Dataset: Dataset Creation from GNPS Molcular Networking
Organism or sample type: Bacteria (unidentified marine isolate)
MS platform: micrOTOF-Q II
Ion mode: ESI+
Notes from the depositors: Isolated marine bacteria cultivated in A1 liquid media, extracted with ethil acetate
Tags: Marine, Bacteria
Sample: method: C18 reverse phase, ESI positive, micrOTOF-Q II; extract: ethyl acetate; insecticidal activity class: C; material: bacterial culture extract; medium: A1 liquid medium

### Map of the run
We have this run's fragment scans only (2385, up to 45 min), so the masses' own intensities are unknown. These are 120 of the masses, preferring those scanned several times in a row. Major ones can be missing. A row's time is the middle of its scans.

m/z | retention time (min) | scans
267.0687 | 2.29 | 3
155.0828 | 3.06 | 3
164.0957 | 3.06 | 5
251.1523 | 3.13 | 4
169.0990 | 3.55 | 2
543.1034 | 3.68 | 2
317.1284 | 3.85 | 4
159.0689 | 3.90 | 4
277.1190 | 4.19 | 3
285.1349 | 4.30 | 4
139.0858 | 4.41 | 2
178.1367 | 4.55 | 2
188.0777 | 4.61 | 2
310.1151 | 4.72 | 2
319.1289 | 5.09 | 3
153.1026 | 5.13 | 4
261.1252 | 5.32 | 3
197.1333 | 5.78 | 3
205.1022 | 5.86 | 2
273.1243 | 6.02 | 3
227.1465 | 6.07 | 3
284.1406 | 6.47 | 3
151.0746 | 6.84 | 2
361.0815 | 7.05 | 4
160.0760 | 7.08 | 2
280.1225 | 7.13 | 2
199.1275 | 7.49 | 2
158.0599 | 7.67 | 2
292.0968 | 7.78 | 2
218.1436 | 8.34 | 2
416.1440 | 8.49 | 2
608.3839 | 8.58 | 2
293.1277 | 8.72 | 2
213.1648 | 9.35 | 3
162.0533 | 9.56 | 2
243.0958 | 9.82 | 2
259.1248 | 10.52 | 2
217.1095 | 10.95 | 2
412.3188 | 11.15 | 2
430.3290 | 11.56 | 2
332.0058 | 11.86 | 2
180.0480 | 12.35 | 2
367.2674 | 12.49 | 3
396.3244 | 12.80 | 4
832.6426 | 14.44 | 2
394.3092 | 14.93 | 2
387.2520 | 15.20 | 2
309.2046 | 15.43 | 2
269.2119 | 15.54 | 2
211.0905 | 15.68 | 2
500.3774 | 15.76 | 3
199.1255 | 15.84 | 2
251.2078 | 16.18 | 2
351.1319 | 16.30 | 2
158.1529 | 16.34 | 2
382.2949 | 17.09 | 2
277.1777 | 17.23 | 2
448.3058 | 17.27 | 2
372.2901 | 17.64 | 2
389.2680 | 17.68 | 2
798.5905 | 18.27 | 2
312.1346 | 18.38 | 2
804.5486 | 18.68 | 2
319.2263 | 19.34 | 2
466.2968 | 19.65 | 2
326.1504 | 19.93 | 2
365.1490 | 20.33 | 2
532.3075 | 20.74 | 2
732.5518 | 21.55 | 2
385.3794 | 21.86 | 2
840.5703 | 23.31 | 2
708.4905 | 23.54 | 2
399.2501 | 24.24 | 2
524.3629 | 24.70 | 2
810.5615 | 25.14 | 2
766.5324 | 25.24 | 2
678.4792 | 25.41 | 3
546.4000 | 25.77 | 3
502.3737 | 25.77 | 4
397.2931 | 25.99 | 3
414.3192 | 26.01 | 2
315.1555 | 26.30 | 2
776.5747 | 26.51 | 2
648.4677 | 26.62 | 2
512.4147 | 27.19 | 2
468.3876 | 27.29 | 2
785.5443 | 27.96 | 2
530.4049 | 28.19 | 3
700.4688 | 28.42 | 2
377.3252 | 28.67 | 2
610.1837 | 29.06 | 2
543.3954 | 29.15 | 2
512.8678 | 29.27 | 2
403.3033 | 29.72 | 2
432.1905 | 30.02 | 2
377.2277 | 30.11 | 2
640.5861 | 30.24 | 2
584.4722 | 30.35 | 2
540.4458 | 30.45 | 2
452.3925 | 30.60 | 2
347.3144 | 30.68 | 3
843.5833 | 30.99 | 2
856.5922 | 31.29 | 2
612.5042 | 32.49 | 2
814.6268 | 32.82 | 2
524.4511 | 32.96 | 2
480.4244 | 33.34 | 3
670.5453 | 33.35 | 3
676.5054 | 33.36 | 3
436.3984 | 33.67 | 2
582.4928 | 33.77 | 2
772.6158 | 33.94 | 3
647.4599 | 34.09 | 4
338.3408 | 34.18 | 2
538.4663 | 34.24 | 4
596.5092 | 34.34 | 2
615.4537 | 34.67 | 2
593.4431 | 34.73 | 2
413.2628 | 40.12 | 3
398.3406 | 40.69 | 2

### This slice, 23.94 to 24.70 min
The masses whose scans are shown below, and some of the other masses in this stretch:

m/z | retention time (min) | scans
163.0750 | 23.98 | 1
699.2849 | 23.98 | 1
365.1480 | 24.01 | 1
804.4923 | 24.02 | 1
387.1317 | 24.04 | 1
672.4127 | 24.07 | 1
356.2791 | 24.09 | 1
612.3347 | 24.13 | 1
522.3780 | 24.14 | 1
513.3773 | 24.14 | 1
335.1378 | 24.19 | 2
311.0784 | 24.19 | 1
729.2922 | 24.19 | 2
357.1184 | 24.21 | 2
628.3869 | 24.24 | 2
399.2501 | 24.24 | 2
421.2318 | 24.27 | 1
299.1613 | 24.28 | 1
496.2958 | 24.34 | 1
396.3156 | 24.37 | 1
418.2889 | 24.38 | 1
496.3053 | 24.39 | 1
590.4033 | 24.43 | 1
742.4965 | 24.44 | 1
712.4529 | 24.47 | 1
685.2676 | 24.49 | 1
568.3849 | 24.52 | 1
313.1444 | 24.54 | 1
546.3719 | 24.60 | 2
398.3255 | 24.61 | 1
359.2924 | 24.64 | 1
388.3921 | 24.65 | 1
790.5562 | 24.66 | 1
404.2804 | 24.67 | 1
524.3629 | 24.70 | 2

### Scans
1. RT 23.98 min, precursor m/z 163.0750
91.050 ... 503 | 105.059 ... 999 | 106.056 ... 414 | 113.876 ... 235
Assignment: Tentative composition C10H11O2+. Some main peaks are unassigned, so the spectrum may be mixed.

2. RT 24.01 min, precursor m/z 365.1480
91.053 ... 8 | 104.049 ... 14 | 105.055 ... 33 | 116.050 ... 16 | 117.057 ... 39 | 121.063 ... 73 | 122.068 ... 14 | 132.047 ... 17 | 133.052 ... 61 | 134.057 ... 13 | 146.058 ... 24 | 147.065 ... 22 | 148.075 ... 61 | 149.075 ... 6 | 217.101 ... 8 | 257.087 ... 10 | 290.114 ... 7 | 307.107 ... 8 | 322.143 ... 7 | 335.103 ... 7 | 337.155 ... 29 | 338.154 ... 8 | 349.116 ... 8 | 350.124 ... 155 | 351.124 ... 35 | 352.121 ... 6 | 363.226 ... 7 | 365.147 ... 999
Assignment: C21H21N2O4+; most likely C21H20N2O4 as [M+H]+. No structure assigned. (p = 0.92).
Peak formulas, by exact mass: 91.053 C7H7+ | 104.049 C7H6N+ | 105.055 C4H9O3+ | 116.050 C8H6N+ | 117.057 C8H7N+• | 121.063 C8H9O+ | 133.052 C8H7NO+• | 146.058 C9H8NO+ | 147.065 C6H11O4+ | 148.075 C9H10NO+ | 217.101 C17H13+ | 307.107 C18H15N2O3+ | 322.143 C20H20NO3+ | 335.103 C19H15N2O4+ | 337.155 C20H21N2O3+ | 349.116 C20H17N2O4+ | 350.124 C20H18N2O4+• | 365.147 precursor

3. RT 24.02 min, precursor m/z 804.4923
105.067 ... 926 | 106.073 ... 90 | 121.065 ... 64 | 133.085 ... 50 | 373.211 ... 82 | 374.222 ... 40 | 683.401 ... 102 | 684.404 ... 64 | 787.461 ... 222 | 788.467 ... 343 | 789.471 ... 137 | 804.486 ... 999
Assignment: Mass differences fit NH3 to 787.461. Small ions: 121.065 C8H9O+.

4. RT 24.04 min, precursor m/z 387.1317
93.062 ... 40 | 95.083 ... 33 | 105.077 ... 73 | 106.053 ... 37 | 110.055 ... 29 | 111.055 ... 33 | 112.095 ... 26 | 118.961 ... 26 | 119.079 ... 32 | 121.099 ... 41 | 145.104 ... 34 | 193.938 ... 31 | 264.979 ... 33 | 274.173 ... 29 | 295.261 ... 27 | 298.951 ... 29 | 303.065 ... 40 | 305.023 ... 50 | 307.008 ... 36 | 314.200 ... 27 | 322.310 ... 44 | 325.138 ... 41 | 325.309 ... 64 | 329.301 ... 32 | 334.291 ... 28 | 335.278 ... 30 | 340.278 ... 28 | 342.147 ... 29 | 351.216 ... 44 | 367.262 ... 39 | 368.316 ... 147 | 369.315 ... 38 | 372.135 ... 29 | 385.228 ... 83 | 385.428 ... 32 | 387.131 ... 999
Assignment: Comes out with scan 2, and together they fit one molecule, C21H20N2O4, as [M+H]+ there and [M+Na]+ here. So this ion is probably C21H20N2NaO4+.

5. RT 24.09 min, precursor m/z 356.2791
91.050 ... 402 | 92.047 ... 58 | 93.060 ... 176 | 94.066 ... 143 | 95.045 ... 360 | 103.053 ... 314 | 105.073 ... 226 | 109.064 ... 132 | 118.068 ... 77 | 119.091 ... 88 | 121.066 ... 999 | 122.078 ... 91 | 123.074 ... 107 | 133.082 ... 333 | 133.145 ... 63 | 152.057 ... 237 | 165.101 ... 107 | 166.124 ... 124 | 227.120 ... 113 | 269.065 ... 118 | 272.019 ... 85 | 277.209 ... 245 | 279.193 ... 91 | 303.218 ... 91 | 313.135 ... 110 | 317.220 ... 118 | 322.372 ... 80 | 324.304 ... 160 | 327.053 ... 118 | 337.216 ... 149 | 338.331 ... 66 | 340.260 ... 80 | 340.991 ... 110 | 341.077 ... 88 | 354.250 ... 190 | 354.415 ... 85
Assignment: Tentative composition C20H38NO4+. Some main peaks are unassigned, so the spectrum may be mixed.

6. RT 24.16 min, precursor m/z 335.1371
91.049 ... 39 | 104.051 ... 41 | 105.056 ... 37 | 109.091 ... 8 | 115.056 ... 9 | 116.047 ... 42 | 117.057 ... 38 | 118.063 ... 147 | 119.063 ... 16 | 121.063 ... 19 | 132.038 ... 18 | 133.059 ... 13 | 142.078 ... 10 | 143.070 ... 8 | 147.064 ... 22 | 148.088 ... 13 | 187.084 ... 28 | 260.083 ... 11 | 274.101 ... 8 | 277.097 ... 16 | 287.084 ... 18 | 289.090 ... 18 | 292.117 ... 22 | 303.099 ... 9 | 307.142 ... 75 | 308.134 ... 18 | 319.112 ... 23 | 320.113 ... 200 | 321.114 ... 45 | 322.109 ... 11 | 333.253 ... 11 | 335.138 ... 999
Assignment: C20H19N2O3+; most likely C20H18N2O3 as [M+H]+. No structure assigned. (p = 0.80).
Ranked candidates for C20H18N2O3 [M+H]+: COc1ccc(C=c2[nH]c(=O)c(=Cc3ccccc3)nc2OC)cc1, p=9% | COc1ccc(C=c2[nH]c(=O)c(=Cc3ccccc3)n(C)c2=O)cc1, p=5% | something else, p=86%
Peak formulas, by exact mass: 91.049 C2H7N2O2+ | 105.056 C7H7N+• | 117.057 C8H7N+• | 118.063 C8H8N+ | 121.063 C8H9O+ | 143.070 C7H11O3+ | 277.097 C17H13N2O2+ | 307.142 C19H19N2O2+ | 320.113 C19H16N2O3+• | 335.138 precursor

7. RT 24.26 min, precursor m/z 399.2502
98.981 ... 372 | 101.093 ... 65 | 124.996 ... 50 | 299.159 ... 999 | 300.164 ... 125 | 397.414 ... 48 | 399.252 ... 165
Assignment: Tri(butoxyethyl)phosphate, CCCCOCCOP(=O)(OCCOCCCC)OCCOCCCC or a close isomer (C18H39O7P, [M+H]+). (p = 0.93). Likely class: Organic phosphoric acids and derivatives.
Ranked candidates for C18H39O7P [M+H]+: Tri(butoxyethyl)phosphate, CCCCOCCOP(=O)(OCCOCCCC)OCCOCCCC, p=57% | tris[1-(2-methylpropoxy)ethyl] phosphate, CC(C)COC(C)OP(=O)(OC(C)OCC(C)C)OC(C)OCC(C)C, p=16% | something else, p=27%
Peak formulas, by exact mass: 299.159 C12H28O6P+ | 399.252 precursor

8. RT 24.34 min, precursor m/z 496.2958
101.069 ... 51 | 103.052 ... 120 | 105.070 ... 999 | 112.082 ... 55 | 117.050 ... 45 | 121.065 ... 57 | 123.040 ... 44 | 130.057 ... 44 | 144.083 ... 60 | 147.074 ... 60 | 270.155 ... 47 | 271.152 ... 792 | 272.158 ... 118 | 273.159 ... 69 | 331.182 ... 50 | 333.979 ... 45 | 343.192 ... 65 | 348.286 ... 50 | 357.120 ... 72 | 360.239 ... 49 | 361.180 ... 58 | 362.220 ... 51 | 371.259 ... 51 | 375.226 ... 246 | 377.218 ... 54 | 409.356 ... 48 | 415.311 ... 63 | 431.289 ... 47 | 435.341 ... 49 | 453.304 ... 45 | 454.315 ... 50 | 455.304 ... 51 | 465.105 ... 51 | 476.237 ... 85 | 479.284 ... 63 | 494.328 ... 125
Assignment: Small ions: 121.065 C8H9O+, 105.070 C8H9+.

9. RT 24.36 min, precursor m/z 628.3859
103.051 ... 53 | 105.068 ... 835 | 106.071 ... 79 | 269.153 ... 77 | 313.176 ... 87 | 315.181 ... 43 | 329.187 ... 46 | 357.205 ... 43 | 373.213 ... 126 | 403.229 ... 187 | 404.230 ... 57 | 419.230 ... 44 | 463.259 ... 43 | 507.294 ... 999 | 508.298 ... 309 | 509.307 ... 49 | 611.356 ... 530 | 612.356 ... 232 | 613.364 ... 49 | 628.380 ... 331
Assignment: Mass differences fit NH3 to 611.356.

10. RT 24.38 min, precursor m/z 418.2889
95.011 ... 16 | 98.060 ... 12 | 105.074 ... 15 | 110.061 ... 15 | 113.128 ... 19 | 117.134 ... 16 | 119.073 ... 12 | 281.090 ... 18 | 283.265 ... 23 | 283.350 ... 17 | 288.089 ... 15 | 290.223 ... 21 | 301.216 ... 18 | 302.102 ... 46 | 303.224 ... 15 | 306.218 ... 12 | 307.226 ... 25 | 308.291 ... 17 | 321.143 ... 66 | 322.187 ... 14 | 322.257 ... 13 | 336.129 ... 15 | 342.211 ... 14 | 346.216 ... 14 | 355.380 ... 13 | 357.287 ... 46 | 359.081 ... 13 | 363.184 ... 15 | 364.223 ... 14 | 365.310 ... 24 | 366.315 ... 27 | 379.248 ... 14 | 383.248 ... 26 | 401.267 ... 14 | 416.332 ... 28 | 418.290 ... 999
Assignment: Mass differences fit H2O + NH3 to 383.248. Small ions: 110.061 C6H8NO+.

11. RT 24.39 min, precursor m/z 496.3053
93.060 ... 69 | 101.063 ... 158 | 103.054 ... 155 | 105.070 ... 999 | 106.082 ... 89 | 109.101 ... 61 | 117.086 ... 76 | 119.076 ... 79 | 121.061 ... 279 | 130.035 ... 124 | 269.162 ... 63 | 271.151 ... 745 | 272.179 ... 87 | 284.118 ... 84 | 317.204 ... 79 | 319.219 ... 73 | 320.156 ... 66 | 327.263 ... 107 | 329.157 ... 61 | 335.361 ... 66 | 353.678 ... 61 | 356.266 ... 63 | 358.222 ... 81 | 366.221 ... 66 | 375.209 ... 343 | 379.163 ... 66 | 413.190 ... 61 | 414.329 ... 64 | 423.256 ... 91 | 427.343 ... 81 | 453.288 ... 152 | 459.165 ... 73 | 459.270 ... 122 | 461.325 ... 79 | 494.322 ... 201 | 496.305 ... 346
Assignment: Small ions: 109.101 C8H13+, 105.070 C8H9+, 103.054 C8H7+.

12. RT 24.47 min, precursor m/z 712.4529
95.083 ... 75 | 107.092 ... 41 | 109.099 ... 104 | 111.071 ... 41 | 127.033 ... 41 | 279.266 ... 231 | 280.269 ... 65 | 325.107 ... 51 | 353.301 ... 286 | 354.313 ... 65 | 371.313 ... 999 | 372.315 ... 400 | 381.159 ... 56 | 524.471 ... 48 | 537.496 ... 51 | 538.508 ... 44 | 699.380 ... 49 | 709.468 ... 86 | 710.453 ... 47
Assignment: Tentative composition C38H67NO9P+. (p = 0.54).
Peak formulas, by exact mass: 279.266 C19H35O+ | 325.107 C19H17O5+ | 353.301 C22H41O3+ | 354.313 C25H40N+ | 371.313 C22H43O4+

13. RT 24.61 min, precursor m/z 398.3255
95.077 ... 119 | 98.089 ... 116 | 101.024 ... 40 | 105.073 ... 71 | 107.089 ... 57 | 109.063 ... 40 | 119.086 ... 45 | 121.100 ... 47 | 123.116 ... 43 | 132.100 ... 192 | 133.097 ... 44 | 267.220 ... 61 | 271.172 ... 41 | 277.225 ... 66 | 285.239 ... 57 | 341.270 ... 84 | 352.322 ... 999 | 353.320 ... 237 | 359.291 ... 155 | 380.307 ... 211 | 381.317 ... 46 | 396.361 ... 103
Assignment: The ion is C23H44NO4+.

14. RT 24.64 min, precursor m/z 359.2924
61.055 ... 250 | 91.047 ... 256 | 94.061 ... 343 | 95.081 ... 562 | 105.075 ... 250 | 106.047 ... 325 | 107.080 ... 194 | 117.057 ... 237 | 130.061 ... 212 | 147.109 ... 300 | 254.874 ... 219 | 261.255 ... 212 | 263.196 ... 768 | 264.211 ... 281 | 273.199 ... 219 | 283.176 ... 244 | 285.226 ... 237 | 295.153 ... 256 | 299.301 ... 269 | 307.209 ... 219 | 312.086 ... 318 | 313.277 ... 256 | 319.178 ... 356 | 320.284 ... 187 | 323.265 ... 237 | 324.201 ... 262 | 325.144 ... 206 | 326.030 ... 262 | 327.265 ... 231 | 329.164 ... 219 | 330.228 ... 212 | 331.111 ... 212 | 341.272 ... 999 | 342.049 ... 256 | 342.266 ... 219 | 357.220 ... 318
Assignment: Mass differences fit NH3 to 342.266, CH4O to 327.265. Small ions: 107.080 C3H11N2O2+.

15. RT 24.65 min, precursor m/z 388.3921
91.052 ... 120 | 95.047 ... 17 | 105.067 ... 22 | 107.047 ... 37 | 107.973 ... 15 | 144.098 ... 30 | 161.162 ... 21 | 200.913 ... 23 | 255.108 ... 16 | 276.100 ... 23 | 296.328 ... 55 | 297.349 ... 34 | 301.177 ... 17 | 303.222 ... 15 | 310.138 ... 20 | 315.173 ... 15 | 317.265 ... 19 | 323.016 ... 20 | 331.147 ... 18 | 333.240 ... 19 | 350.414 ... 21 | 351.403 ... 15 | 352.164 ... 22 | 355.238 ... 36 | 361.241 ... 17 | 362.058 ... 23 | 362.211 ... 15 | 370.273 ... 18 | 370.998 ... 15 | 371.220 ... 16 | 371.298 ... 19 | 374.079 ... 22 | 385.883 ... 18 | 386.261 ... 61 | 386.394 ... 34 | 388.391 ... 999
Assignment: Tentative composition C27H50N+.

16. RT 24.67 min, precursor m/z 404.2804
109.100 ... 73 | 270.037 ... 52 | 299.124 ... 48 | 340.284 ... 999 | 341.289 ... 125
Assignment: Ranked ion formulas (unconfirmed): C24H38NO4+ 0.54.

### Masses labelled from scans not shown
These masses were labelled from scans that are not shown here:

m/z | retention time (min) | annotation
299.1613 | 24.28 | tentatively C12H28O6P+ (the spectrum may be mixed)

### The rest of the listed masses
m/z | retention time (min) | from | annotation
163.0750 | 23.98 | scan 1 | tentatively C10H11O2+ (the spectrum may be mixed)
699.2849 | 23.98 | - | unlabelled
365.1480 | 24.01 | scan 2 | probably C21H20N2O4 [M+H]+
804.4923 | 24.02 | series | likely a PEG-type polymer or detergent, in a series with steps of C2H4O
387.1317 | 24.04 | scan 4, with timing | probably [M+Na]+ of the molecule that gives 365.1480 (C21H20N2O4)
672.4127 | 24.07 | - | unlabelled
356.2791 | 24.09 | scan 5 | tentatively C20H38NO4+ (the spectrum may be mixed)
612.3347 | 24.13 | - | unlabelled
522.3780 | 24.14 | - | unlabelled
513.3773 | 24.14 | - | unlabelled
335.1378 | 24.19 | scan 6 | probably C20H18N2O3 [M+H]+
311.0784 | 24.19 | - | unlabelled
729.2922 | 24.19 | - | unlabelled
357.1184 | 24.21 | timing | probably [M+Na]+ of the molecule that gives 335.1378 (C20H18N2O3)
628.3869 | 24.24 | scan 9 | unlabelled
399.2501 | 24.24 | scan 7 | Tri(butoxyethyl)phosphate or an isomer, C18H39O7P [M+H]+, usually a lab contaminant
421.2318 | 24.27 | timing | probably [M+Na]+ of the molecule that gives 399.2501 (Tri(butoxyethyl)phosphate or an isomer), usually a lab contaminant
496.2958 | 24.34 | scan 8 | unlabelled
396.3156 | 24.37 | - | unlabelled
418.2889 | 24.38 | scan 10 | unlabelled
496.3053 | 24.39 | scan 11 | unlabelled
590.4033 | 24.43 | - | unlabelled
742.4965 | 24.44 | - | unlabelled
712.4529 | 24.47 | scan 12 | tentatively C38H67NO9P+
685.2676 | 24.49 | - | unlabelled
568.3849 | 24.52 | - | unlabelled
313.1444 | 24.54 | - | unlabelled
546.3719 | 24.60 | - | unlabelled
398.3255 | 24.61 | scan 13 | probably C23H44NO4+
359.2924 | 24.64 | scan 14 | unlabelled
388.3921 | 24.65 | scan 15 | tentatively C27H50N+
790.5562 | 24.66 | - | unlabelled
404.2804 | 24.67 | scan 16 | unlabelled
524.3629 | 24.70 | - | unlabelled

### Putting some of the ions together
- At 24.01 min, 2 masses probably come from one molecule, C21H20N2O4: 365.1480 [M+H]+ and 387.1317 [M+Na]+.
- At 24.19 min, 2 masses probably come from one molecule, C20H18N2O3: 335.1378 [M+H]+ and 357.1184 [M+Na]+.
- At 24.24 min, 2 masses probably come from one molecule, Tri(butoxyethyl)phosphate or an isomer (C18H39O7P), usually a lab contaminant: 399.2501 [M+H]+ and 421.2318 [M+Na]+.